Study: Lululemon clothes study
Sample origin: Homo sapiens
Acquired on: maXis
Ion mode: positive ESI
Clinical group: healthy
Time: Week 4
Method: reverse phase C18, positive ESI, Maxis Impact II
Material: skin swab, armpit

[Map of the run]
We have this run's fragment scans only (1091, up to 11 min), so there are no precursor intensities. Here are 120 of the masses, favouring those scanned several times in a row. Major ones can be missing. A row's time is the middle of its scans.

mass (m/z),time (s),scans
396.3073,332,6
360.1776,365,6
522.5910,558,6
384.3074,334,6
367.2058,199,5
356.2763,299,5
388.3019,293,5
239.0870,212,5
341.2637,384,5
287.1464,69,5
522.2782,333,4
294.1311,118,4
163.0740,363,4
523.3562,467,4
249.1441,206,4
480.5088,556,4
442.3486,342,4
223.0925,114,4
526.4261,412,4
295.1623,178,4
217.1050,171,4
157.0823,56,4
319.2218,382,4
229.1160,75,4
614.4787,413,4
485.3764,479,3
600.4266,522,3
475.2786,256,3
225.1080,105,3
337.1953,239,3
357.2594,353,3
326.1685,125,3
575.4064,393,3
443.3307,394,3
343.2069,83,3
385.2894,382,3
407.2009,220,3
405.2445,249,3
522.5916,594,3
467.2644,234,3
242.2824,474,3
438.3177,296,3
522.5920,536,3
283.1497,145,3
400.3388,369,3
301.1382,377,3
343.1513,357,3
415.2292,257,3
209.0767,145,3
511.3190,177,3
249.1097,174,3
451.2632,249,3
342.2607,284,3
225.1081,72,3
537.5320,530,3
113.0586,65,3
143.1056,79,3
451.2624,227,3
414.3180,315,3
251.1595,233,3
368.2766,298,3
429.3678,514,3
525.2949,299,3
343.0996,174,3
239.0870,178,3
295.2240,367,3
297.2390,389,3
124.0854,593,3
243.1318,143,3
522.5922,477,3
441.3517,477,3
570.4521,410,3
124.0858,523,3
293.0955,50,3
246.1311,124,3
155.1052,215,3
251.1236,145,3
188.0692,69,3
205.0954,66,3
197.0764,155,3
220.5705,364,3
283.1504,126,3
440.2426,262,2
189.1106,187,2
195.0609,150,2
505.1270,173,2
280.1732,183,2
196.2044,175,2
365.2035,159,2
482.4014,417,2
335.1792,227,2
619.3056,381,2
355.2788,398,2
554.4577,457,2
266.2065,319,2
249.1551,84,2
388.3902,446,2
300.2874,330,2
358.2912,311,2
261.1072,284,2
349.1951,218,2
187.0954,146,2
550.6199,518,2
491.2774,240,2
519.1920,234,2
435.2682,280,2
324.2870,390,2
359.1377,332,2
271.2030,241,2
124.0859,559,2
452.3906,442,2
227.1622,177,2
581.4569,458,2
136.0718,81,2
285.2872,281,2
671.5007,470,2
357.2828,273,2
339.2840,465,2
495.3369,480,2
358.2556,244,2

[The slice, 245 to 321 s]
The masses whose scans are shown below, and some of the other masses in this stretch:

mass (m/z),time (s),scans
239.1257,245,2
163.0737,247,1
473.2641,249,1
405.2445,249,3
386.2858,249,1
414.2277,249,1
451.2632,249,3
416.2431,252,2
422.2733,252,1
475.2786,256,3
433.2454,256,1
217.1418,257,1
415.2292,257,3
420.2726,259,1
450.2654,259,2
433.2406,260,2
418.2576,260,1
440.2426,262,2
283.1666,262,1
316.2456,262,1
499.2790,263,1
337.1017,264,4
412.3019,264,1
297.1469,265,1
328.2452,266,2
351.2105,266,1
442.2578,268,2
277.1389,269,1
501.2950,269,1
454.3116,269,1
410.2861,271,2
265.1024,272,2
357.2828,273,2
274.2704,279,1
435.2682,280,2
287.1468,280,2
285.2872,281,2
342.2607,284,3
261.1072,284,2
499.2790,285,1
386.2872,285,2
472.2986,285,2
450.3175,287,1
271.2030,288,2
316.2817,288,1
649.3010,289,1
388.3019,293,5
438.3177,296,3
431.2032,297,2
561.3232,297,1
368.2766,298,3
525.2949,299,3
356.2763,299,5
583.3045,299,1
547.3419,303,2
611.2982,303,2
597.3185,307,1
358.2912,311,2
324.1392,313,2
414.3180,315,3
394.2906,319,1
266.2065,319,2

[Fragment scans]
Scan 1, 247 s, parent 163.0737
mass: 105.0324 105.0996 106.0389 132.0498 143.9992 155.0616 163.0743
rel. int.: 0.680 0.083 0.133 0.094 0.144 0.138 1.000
Ion C10H11O2+, likely [M+H]+ of C10H10O2; structure open. A better scan would help confirm this. Estimated probability 0.82.
Peak formulas, by exact mass: 105.0324 C7H5O+ loss of C3H6O | 163.0743 precursor
Structure candidates for C10H10O2 [M+H]+, most likely first: Benzoylacetone, CC(=O)CC(=O)c1ccccc1: 0.23 | Allyl benzoate, C=CCOC(=O)c1ccccc1: 0.11 | [6-(2-methoxyethenyl)cyclohexa-2,4-dien-1-ylidene]methanone, COC=CC1C=CC=CC1=C=O: 0.04 | something else: 0.62

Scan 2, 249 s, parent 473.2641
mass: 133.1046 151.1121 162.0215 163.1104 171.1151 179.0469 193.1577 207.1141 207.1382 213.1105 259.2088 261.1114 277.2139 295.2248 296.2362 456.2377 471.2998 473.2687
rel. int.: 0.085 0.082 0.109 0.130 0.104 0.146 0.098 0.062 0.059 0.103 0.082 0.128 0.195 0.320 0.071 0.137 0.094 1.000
Losses from the precursor: NH3 to 456.2377. Ranked ion formulas (unconfirmed): C26H37N2O6+ 0.62. If C26H37N2O6+: assigned product ions: 456.2377 C26H34NO6+, 296.2362 C21H30N+, 259.2088 C18H27O+, 207.1382 C13H19O2+, 207.1141 C11H15N2O2+, 193.1577 C13H21O+, 179.0469 C8H7N2O3+, 171.1151 C13H15+, 163.1104 C11H15O+, 151.1121 C10H15O+. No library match.

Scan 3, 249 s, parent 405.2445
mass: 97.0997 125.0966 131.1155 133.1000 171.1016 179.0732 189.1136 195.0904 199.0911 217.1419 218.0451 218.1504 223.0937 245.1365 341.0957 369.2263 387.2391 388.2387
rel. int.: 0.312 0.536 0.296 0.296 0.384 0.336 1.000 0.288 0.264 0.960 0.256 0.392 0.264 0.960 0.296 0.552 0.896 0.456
Best ion formula, uncertain: C20H37O8+.
Peak formulas, by exact mass: 97.0997 C7H13+ | 125.0966 C8H13O+ | 133.1000 C10H13+ | 171.1016 C9H15O3+ | 189.1136 C9H17O4+ | 217.1419 C11H21O4+ | 245.1365 C12H21O5+ | 369.2263 C20H33O6+ loss of 2 H2O | 387.2391 C20H35O7+ loss of H2O

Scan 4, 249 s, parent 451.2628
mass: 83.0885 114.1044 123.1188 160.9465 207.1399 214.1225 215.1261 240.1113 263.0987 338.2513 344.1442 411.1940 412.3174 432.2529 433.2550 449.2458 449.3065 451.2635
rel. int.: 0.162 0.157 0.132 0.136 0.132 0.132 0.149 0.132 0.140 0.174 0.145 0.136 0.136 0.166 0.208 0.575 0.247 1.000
Losses from the precursor: H2O to 433.2550. By mass alone: 123.1188 C9H15+. No formula scored well. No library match.

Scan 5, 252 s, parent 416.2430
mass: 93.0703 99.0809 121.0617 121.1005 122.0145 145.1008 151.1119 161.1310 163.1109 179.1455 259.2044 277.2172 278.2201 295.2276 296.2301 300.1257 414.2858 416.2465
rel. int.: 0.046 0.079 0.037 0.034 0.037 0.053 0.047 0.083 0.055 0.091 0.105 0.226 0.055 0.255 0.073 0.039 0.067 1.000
Ion C21H38NO5S+, likely [M+H]+ of C21H37NO5S; structure open. Estimated probability 0.90. Likely class: Fatty Acyls.
Peak formulas, by exact mass: 93.0703 C7H9+ | 99.0809 C6H11O+ | 121.1005 C9H13+ | 145.1008 C11H13+ | 151.1119 C10H15O+ | 161.1310 C12H17+ | 163.1109 C11H15O+ | 259.2044 C18H27O+ | 295.2276 C18H31O3+ | 300.1257 C14H22NO4S+ | 416.2465 precursor

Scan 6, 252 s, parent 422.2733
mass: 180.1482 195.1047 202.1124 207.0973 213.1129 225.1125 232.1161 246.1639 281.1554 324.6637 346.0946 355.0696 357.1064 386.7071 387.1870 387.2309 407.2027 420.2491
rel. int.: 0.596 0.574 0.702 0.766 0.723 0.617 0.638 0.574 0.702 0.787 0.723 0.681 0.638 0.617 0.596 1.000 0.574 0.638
Best ion formula, uncertain: C21H38F2NO5+. A better scan would help confirm this.

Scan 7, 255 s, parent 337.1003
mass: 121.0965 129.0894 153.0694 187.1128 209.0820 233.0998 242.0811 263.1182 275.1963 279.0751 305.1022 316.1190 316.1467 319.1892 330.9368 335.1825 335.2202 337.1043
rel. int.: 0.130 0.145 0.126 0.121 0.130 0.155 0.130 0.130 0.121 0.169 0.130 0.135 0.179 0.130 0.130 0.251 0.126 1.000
Best ion formula, uncertain: C18H18NaO5+. This ion alone may not settle the call.

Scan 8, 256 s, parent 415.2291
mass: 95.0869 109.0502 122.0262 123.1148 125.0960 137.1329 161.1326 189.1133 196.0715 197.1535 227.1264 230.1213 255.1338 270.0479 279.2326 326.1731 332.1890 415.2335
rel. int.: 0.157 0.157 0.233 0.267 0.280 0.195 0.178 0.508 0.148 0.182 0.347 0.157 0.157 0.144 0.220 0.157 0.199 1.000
Best ion formula, uncertain: C21H35O8+. A better scan would help confirm this.

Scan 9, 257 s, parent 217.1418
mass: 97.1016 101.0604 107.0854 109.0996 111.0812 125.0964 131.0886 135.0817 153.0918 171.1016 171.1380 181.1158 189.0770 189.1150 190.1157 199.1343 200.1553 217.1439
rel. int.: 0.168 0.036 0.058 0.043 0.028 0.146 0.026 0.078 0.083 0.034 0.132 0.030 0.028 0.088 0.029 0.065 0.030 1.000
Best ion formula, uncertain: C11H21O4+. Estimated probability 0.89.
Peak formulas, by exact mass: 97.1016 C7H13+ | 101.0604 C5H9O2+ | 107.0854 C8H11+ | 109.0996 C8H13+ | 111.0812 C7H11O+ | 125.0964 C8H13O+ loss of C3H8O3 | 135.0817 C9H11O+ | 153.0918 C9H13O2+ | 171.1016 C9H15O3+ loss of C2H6O | 171.1380 C10H19O2+ loss of CH2O2 | 199.1343 C11H19O3+ loss of H2O | 217.1439 precursor
Structure candidates for C11H20O4 [M+H]+, most likely first: azelaic acid monoethyl ester, CCOC(=O)CCCCCCCC(=O)O: 0.21 | something else: 0.79

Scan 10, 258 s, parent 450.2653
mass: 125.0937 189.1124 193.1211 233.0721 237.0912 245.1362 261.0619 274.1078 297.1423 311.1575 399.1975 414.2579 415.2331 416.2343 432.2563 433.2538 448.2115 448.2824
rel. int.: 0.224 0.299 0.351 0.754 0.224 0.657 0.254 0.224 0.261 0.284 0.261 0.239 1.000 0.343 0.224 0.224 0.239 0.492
Composition C21H40NO9+; not identified further. A better scan would help confirm this.

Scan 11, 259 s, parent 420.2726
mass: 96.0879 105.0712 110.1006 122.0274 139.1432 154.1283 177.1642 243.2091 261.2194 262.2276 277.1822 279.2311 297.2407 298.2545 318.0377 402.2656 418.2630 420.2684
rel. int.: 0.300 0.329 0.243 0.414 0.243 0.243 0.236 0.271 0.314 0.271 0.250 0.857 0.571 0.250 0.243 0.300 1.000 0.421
Best ion formula, uncertain: C21H40NO5S+. What was isolated is the M+2 isotope of that ion. Estimated probability 0.62.

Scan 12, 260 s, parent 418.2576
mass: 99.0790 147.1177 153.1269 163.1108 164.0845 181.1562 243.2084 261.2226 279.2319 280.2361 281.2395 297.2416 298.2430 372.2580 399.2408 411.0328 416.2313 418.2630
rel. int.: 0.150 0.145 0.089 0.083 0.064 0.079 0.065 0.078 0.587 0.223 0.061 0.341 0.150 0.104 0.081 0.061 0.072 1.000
Ion C21H40NO5S+, likely [M+H]+ of C21H39NO5S; structure open. A better scan would help confirm this. Estimated probability 0.92.
Peak formulas, by exact mass: 99.0790 C6H11O+ | 147.1177 C11H15+ | 153.1269 C10H17O+ | 163.1108 C11H15O+ | 243.2084 C18H27+ | 279.2319 C18H31O2+ | 297.2416 C18H33O3+ | 372.2580 C20H38NO3S+ loss of CH2O2 | 418.2630 precursor

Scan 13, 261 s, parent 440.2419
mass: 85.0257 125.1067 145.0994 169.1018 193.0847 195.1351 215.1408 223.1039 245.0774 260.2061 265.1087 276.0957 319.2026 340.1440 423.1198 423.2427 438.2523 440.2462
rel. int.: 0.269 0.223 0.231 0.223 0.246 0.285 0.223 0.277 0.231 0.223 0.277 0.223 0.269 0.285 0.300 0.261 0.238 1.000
Comes out with scan 12, and together they fit one molecule, C21H39NO5S, as [M+H]+ there and [M+Na]+ here. Going by this scan only: Best ion formula, uncertain: C23H38NO5S+. A better scan would help confirm this.

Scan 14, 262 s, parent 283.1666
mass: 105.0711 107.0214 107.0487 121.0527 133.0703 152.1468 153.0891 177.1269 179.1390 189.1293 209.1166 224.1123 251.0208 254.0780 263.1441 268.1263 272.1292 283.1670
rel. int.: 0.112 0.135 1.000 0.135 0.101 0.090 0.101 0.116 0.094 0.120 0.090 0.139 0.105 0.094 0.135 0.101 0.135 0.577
Ion C19H23O2+, likely [M+H]+ of C19H22O2; structure open. A better scan would help confirm this. Estimated probability 0.73.
Peak formulas, by exact mass: 105.0711 C8H9+ | 107.0487 C7H7O+ | 177.1269 C12H17O+ | 189.1293 C13H17O+ loss of C6H6O | 283.1670 precursor

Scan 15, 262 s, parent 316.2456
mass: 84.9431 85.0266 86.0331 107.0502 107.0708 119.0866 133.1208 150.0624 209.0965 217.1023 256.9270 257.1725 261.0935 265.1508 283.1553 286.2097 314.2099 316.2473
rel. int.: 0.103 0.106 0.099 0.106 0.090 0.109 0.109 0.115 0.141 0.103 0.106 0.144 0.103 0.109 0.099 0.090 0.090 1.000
Best ion formula, uncertain: C17H34NO4+. A better scan would help confirm this.

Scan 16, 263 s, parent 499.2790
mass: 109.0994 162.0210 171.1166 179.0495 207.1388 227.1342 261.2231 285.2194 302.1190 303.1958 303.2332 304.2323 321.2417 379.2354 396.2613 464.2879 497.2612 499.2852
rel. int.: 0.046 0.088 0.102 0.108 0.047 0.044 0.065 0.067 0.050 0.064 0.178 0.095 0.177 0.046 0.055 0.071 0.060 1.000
Ion C25H43N2O6S+, likely [M+H]+ of C25H42N2O6S; structure open. Estimated probability 0.79. Likely class: Carboxylic acids and derivatives. A better scan would help confirm this.
Peak formulas, by exact mass: 109.0994 C8H13+ | 162.0210 C5H8NO3S+ | 171.1166 C13H15+ | 207.1388 C13H19O2+ | 304.2323 C16H34NO2S+ | 499.2852 precursor

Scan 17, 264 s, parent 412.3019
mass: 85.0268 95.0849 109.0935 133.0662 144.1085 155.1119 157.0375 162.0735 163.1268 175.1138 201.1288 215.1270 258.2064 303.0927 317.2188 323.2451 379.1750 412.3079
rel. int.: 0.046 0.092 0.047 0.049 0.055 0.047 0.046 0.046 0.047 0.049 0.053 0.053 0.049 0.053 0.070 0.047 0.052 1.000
Best ion formula, uncertain: C23H42NO5+. A better scan would help confirm this.

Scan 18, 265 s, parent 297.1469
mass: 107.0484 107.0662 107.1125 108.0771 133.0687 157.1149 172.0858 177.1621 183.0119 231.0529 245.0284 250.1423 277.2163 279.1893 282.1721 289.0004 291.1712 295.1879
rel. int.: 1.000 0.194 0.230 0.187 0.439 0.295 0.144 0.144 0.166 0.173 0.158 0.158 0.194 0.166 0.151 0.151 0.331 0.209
Composition C19H21O3+; not identified further. A better scan would help confirm this. Much of the strong signal is not assigned to this ion.

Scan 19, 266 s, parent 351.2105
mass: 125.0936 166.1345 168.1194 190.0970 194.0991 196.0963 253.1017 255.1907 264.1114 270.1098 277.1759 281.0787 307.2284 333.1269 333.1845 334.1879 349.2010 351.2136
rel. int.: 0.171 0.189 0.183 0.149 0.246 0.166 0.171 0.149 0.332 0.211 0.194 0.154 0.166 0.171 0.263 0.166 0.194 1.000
Best ion formula, uncertain: C18H32NaO5+. This ion alone may not settle the call. Much of the strong signal is not assigned to this ion.

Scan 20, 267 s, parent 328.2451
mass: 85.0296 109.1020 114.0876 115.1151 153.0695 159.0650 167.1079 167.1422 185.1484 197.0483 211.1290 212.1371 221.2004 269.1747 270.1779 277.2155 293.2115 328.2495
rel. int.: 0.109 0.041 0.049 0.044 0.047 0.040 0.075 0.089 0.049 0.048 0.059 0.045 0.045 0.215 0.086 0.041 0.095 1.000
Best ion formula, uncertain: C18H34NO4+. A better scan would help confirm this.

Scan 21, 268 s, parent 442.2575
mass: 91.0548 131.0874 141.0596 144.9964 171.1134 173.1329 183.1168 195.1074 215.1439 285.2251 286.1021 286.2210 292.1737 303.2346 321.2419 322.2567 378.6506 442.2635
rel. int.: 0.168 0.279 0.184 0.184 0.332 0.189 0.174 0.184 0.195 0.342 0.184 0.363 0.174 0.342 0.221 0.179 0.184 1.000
Ion C23H40NO5S+, likely [M+H]+ of C23H39NO5S; structure open. A better scan would help confirm this. Estimated probability 0.72.
Peak formulas, by exact mass: 91.0548 C7H7+ | 144.9964 C5H5O3S+ | 173.1329 C13H17+ | 183.1168 C14H15+ | 215.1439 C15H19O+ | 285.2251 C17H33OS+ | 286.2210 C16H32NOS+ | 292.1737 C17H26NOS+ | 321.2419 C20H33O3+ | 442.2635 precursor

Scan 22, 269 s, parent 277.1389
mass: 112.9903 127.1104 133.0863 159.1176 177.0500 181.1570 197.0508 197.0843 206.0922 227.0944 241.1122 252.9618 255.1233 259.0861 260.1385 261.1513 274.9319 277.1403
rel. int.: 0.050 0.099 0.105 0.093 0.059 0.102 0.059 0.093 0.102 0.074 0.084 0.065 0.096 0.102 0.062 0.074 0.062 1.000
Best ion formula, uncertain: C14H22NaO4+. This ion alone may not settle the call.

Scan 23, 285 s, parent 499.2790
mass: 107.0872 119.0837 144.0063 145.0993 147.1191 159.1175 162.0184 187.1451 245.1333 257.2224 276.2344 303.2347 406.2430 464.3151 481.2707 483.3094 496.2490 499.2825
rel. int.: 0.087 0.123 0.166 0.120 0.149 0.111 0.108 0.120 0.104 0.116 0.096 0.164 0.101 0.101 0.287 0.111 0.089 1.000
Losses from the precursor: H2O to 481.2707. By mass alone: 107.0872 C8H11+. No formula scored well. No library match.

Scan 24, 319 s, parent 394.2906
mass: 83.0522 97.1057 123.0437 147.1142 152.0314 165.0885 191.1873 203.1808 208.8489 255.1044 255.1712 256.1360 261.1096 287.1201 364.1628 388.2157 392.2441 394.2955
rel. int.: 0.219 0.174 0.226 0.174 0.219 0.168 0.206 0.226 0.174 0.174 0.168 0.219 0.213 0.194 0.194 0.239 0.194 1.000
Best ion formula, uncertain: C21H41NNaO4+. This ion alone may not settle the call. Much of the strong signal is not assigned to this ion.

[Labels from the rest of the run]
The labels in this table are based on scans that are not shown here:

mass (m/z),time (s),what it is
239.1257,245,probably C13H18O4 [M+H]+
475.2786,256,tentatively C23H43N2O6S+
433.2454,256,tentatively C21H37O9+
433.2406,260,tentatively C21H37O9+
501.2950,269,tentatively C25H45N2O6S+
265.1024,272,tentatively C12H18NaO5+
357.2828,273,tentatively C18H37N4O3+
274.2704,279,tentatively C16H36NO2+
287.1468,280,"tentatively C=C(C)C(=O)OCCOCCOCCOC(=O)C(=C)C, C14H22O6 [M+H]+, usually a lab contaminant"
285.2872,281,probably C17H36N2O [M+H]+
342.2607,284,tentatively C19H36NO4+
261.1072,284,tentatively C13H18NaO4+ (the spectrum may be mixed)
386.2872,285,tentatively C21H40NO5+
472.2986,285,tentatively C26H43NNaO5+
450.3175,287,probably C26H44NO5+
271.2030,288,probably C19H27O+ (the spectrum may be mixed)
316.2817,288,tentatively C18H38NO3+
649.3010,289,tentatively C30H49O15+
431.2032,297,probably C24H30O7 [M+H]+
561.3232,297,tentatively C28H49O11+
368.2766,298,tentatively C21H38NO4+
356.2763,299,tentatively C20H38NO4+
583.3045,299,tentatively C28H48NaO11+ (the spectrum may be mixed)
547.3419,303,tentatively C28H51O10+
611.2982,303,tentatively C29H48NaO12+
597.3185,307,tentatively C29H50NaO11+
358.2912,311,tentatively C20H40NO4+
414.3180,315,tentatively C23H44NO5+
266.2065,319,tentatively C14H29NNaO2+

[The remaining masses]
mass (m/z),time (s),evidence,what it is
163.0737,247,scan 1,probably C10H10O2 [M+H]+
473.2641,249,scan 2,unknown
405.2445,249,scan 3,tentatively C20H37O8+
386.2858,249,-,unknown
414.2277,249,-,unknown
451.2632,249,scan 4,unknown
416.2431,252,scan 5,probably C21H37NO5S [M+H]+
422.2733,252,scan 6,tentatively C21H38F2NO5+
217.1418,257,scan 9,tentatively C11H21O4+
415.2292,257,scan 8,tentatively C21H35O8+
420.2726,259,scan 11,perhaps an isotope peak of C21H40NO5S+
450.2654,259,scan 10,probably C21H40NO9+
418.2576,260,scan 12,probably C21H39NO5S [M+H]+
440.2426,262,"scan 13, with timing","tentatively C23H38NO5S+, though it may just be [M+Na]+ of the molecule that gives 418.2576 (C21H39NO5S)"
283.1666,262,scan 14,probably C19H22O2 [M+H]+
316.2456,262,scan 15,tentatively C17H34NO4+
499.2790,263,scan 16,probably C25H42N2O6S [M+H]+
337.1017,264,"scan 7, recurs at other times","tentatively C18H18NaO5+ (perhaps background, or a peak's tail)"
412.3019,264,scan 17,tentatively C23H42NO5+
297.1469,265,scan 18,probably C19H21O3+ (the spectrum may be mixed)
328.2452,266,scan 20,tentatively C18H34NO4+
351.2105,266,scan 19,tentatively C18H32NaO5+ (the spectrum may be mixed)
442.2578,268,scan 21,probably C23H39NO5S [M+H]+
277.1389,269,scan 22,tentatively C14H22NaO4+
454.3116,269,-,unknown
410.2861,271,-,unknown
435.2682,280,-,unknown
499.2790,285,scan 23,unknown
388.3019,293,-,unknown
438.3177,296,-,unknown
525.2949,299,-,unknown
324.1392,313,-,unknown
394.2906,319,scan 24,tentatively C21H41NNaO4+ (the spectrum may be mixed)